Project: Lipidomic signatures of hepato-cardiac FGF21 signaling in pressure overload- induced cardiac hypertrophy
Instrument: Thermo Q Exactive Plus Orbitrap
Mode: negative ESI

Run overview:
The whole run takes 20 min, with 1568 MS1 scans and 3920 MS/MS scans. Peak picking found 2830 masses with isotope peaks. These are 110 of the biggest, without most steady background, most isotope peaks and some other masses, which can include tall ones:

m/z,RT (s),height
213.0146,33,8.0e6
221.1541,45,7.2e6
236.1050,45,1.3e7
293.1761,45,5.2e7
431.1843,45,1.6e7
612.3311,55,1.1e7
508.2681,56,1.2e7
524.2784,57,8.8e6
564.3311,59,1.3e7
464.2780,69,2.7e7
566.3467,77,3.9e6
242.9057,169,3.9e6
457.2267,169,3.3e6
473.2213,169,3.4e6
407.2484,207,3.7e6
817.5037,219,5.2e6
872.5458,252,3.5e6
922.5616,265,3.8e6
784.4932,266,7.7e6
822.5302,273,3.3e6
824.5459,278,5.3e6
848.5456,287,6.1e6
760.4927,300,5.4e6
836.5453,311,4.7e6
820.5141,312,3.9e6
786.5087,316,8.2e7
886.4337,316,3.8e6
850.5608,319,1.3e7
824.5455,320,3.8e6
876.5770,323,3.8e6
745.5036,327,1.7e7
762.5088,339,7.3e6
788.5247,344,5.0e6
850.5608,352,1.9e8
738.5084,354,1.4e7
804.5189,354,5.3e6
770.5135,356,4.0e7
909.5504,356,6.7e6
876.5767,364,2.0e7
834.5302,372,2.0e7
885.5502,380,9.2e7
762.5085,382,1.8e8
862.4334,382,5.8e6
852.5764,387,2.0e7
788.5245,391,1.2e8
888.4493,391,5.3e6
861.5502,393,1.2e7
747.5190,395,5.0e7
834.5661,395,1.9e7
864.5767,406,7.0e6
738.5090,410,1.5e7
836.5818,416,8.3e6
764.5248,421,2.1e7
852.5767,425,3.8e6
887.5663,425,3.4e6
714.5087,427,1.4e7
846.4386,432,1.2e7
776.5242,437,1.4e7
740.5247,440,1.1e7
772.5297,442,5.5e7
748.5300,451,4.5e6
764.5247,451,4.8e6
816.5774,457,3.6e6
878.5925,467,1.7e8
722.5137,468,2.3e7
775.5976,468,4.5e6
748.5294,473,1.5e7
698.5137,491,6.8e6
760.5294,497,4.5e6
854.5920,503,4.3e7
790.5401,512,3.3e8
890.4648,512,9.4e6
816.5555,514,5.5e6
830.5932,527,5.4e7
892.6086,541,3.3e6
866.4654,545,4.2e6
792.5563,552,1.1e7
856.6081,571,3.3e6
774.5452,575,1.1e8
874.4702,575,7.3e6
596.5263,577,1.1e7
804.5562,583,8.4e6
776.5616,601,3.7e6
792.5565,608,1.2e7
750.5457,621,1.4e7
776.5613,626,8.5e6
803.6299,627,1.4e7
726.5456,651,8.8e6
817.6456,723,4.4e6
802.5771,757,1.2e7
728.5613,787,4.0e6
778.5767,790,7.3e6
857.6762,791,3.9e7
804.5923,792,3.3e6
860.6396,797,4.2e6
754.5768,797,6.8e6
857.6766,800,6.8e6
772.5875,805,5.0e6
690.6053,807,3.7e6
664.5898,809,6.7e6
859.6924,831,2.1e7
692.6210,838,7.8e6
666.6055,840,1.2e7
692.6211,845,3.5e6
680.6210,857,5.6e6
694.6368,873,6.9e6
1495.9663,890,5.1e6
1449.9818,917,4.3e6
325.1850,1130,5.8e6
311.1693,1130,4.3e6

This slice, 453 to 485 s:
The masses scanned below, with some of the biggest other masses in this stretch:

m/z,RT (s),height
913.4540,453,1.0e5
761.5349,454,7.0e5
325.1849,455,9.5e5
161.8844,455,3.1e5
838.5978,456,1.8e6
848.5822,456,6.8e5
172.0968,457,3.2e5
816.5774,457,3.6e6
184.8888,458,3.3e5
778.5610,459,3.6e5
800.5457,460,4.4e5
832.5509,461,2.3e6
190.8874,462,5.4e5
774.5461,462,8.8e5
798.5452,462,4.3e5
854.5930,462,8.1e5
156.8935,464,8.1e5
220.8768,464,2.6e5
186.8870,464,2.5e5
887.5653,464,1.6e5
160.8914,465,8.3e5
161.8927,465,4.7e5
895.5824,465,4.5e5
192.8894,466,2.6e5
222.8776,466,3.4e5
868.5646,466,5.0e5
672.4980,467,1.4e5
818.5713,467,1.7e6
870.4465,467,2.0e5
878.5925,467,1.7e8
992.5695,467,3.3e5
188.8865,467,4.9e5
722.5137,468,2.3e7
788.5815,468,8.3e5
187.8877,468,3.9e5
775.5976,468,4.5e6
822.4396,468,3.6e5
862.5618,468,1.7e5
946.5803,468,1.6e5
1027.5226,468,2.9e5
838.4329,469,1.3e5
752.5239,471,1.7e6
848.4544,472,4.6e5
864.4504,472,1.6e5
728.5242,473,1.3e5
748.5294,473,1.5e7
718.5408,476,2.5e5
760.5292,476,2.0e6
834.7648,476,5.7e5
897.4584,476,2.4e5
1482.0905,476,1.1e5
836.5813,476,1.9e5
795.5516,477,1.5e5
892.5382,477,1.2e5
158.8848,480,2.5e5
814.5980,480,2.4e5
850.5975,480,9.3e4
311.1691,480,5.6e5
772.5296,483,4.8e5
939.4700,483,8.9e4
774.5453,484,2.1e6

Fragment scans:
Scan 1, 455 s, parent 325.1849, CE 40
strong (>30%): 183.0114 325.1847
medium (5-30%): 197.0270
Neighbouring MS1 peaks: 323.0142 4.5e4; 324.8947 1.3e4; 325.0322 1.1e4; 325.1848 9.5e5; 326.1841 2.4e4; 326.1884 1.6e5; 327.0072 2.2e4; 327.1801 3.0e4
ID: Tentatively 4-dodecan-6-ylbenzenesulfonic acid, CCCCCCC(CCCCC)c1ccc(S(=O)(=O)O)cc1 or a related isomer (C18H30O3S, [M-H]-).
Assigned peaks:
  183.0114 = C8H7O3S-
  197.0270 = C9H9O3S-
  325.1847 = precursor

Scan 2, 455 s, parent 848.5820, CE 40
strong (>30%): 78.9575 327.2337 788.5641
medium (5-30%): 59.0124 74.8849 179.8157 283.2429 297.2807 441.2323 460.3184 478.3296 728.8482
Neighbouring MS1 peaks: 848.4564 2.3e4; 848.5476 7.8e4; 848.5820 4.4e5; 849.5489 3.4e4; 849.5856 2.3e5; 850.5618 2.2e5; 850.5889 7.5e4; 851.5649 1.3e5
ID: C48H83NO9P-; most likely C47H82NO7P as [M+HCOO]-. No structure assigned.

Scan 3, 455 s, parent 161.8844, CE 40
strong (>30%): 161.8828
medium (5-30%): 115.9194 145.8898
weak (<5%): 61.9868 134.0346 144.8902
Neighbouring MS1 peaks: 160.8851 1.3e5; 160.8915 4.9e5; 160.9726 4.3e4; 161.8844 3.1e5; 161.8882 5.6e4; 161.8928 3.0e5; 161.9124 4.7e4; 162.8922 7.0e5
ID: Likely inorganic or metal-containing ion. The spectrum may be mixed.

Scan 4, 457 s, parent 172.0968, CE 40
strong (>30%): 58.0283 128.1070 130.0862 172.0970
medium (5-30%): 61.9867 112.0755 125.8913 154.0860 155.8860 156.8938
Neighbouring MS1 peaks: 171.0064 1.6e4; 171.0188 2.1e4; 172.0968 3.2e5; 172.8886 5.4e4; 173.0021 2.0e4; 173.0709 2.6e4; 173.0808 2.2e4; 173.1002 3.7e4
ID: Ion formula probably C8H14NO3-.

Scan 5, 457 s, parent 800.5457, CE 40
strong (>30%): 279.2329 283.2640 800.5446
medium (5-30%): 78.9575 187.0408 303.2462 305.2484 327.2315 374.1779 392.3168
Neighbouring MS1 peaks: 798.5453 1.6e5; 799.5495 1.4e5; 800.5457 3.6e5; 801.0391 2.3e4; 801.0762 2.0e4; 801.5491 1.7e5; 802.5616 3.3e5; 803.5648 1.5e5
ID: A weak lead: PS 37:2, C43H80NO10P, [M-H]-.
Assigned peaks:
  187.0408 = C11H7O3-
  279.2329 = C18H31O2-
  283.2640 = C18H35O2-
  305.2484 = C20H33O2-
  392.3168 = C24H42NO3-
  800.5446 = precursor

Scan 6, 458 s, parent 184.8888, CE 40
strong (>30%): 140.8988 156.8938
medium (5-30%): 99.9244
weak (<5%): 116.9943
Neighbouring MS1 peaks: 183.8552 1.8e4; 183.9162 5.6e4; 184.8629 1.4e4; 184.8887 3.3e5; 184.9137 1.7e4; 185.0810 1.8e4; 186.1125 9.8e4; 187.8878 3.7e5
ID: Likely inorganic or metal-containing ion.

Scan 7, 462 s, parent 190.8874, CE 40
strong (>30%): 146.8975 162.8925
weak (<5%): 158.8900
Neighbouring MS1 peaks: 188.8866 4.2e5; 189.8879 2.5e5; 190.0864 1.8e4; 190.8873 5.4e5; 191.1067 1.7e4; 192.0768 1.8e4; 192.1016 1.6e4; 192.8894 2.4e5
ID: Likely inorganic or metal-containing ion.

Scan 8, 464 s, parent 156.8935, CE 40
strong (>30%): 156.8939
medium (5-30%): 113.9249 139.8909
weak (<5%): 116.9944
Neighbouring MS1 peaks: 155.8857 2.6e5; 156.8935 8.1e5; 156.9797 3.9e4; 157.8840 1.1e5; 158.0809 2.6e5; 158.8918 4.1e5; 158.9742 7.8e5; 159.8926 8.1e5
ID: Likely inorganic or metal-containing ion.

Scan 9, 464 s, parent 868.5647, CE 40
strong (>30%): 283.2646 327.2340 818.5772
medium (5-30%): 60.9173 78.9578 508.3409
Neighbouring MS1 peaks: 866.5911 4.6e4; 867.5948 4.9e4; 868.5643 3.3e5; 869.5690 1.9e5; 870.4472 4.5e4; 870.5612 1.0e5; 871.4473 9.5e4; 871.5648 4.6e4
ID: Likely the lipid PC 40:6 (C48H84NO8P, [M+Cl]-).
Assigned peaks:
  283.2646 = C18H35O2-

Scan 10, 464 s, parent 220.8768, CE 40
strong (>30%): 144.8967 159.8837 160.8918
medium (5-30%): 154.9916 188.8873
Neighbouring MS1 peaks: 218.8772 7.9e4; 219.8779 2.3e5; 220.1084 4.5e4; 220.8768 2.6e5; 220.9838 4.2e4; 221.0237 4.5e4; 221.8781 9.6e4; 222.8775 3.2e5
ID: Likely inorganic or metal-containing ion.

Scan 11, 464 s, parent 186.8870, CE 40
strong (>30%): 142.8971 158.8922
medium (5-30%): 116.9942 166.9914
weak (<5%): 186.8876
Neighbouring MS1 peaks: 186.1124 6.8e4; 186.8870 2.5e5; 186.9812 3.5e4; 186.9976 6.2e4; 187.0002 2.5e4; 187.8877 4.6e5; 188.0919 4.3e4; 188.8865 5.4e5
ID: Likely inorganic or metal-containing ion.

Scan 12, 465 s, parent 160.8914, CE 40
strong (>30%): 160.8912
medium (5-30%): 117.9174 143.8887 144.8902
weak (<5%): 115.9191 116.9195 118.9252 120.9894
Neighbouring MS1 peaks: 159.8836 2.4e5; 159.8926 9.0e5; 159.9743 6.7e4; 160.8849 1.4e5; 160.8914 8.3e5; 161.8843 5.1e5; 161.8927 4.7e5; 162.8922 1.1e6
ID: Likely inorganic or metal-containing ion.

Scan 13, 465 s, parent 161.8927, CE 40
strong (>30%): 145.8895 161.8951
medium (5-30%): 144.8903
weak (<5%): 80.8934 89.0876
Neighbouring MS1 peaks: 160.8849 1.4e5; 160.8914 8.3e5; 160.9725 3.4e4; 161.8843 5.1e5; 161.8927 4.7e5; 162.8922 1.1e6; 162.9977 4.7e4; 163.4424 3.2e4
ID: Likely inorganic or metal-containing ion. The spectrum may be mixed.

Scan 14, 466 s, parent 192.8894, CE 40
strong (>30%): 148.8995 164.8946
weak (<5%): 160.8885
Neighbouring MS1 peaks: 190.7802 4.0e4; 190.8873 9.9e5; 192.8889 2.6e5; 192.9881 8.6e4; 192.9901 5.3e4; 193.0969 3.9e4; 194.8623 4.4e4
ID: Likely inorganic or metal-containing ion.

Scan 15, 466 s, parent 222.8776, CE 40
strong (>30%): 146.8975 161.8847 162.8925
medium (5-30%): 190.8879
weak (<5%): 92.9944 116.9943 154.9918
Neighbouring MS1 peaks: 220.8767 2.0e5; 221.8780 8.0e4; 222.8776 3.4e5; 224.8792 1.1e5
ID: Likely inorganic or metal-containing ion.

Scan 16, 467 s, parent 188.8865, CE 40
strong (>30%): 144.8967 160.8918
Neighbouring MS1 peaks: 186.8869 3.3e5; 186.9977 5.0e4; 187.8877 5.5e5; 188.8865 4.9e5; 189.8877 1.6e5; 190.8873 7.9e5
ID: Likely inorganic or metal-containing ion.

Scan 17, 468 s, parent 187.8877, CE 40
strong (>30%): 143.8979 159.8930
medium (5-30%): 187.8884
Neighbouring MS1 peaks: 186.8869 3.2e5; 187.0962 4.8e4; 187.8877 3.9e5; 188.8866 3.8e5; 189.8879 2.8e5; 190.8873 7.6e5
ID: Likely inorganic or metal-containing ion.

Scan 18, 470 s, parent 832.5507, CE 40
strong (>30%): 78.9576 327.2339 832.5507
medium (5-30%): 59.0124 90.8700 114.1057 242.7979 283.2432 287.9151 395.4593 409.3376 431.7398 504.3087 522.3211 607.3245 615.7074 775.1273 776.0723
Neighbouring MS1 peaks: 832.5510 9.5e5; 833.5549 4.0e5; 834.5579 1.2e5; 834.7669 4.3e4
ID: Likely the lipid PE O-40:8 (C45H76NO7P, [M+CH3COO]-). Another ion of the same compound would help confirm this.
Assigned peaks:
  283.2432 = C21H31-
  504.3087 = C25H47NO7P-
  832.5507 = precursor

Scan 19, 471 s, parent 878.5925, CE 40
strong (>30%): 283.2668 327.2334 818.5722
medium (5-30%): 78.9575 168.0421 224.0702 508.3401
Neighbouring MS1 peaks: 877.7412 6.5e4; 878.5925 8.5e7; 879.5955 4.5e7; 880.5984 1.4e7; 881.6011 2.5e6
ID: Comes out with scan 9, and together they fit one molecule, C48H84NO8P, as [M+Cl]- there and [M+HCOO]- here. A weak lead: PC 40:6, C48H84NO8P, [M+HCOO]-.
Assigned peaks:
  168.0421 = C4H11NO4P-
  327.2334 = C22H31O2-
  508.3401 = C25H51NO7P-
  818.5722 = C47H81NO8P- (loss of C2H4O2)

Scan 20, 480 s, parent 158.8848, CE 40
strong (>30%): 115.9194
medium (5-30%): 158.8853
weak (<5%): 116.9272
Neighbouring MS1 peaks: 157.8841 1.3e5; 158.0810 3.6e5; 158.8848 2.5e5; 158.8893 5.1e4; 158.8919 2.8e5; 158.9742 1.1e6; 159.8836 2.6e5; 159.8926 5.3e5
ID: Likely inorganic or metal-containing ion. The spectrum may be mixed.

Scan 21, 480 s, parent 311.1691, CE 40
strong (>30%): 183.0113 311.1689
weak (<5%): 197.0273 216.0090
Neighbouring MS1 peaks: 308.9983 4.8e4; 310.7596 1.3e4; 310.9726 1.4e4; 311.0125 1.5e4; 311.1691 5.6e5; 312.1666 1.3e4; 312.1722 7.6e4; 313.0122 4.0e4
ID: C17H27O3S-; most likely C17H28O3S as [M-H]-. No structure assigned. The call may need more than this one scan.
Structure candidates for C17H28O3S [M-H]-, most likely first:
  4-undecan-3-ylbenzenesulfonic acid, CCCCCCCCC(CC)c1ccc(S(=O)(=O)O)cc1: 9%
  4-undecan-6-ylbenzenesulfonic acid, CCCCCC(CCCCC)c1ccc(S(=O)(=O)O)cc1: 8%
  C11-LAS, CCCCCCC(CCCC)c1ccc(S(=O)(=O)O)cc1: 5%
  4-undecan-2-ylbenzenesulfonic acid, CCCCCCCCCC(C)c1ccc(S(=O)(=O)O)cc1: 5%
  not listed: 73%
Assigned peaks:
  183.0113 = C8H7O3S-
  197.0273 = C9H9O3S-
  311.1689 = precursor

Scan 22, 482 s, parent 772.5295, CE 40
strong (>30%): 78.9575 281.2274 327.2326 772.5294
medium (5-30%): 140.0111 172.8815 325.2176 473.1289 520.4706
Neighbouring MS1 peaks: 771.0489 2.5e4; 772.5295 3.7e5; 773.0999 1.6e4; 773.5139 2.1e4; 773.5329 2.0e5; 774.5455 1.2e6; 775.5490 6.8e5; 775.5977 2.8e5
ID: Likely the lipid PE O-40:8 (C45H76NO7P, [M-H]-).
Assigned peaks:
  140.0111 = C2H7NO4P-
  281.2274 = C21H29-
  325.2176 = C22H29O2-
  327.2326 = C22H31O2-
  772.5294 = precursor

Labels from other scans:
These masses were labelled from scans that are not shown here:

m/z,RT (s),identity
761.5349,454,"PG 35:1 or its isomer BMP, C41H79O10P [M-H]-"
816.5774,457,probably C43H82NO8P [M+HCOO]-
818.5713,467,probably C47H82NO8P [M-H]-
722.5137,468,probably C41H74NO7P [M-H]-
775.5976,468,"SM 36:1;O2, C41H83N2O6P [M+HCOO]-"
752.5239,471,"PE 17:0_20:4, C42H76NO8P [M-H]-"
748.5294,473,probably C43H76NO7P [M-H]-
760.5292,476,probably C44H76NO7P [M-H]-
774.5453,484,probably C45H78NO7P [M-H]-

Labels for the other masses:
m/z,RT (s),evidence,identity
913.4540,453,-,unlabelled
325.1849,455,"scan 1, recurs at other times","tentatively 4-dodecan-6-ylbenzenesulfonic acid or an isomer, C18H30O3S [M-H]-, usually a lab contaminant (perhaps background, or a peak's tail)"
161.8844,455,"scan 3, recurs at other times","probably an inorganic or metal-containing ion (perhaps background, or a peak's tail)"
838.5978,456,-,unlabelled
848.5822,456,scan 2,probably C47H82NO7P [M+HCOO]-
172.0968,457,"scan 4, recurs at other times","tentatively C8H14NO3- (perhaps background, or a peak's tail)"
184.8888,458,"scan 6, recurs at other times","probably an inorganic or metal-containing ion (perhaps background, or a peak's tail)"
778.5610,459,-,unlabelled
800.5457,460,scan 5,"tentatively PS 37:2, C43H80NO10P [M-H]-"
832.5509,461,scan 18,"likely PE O-40:8, C45H76NO7P [M+CH3COO]-"
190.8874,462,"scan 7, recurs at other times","probably an inorganic or metal-containing ion (perhaps background, or a peak's tail)"
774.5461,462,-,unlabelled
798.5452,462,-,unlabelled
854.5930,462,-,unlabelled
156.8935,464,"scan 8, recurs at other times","probably an inorganic or metal-containing ion (perhaps background, or a peak's tail)"
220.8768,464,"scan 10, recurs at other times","probably an inorganic or metal-containing ion (perhaps background, or a peak's tail)"
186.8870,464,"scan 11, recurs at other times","probably an inorganic or metal-containing ion (perhaps background, or a peak's tail)"
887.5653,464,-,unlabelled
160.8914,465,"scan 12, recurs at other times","probably an inorganic or metal-containing ion (perhaps background, or a peak's tail)"
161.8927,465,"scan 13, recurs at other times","probably an inorganic or metal-containing ion (perhaps background, or a peak's tail)"
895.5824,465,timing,probably [M+NO3]- of the molecule that gives 868.5646 (likely PC 40:6)
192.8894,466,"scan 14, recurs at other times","probably an inorganic or metal-containing ion (perhaps background, or a peak's tail)"
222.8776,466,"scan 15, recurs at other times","probably an inorganic or metal-containing ion (perhaps background, or a peak's tail)"
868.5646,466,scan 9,"likely PC 40:6, C48H84NO8P [M+Cl]-"
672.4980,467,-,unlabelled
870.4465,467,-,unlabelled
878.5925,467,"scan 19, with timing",probably [M+HCOO]- of the molecule that gives 868.5646 (likely PC 40:6)
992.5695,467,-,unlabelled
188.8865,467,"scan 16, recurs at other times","probably an inorganic or metal-containing ion (perhaps background, or a peak's tail)"
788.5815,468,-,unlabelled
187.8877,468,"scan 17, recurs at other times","probably an inorganic or metal-containing ion (perhaps background, or a peak's tail)"
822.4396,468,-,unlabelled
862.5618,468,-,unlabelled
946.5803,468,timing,probably [M+CF3COO]- of the molecule that gives 868.5646 (likely PC 40:6)
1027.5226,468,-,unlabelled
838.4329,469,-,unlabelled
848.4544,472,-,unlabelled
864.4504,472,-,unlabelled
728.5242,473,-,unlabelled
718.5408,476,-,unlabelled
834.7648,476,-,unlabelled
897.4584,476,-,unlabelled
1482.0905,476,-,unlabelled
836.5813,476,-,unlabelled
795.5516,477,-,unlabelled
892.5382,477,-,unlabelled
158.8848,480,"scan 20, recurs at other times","probably an inorganic or metal-containing ion (perhaps background, or a peak's tail)"
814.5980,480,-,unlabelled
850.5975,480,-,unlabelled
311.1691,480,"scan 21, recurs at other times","probably C17H28O3S [M-H]- (perhaps background, or a peak's tail)"
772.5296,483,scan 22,"likely PE O-40:8, C45H76NO7P [M-H]-"
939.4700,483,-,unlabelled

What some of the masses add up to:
- At 466 s, 4 masses probably come from one molecule, likely PC 40:6 (C48H84NO8P): 868.5646 [M+Cl]-, 878.5925 [M+HCOO]-, 895.5824 [M+NO3]- and 946.5803 [M+CF3COO]-.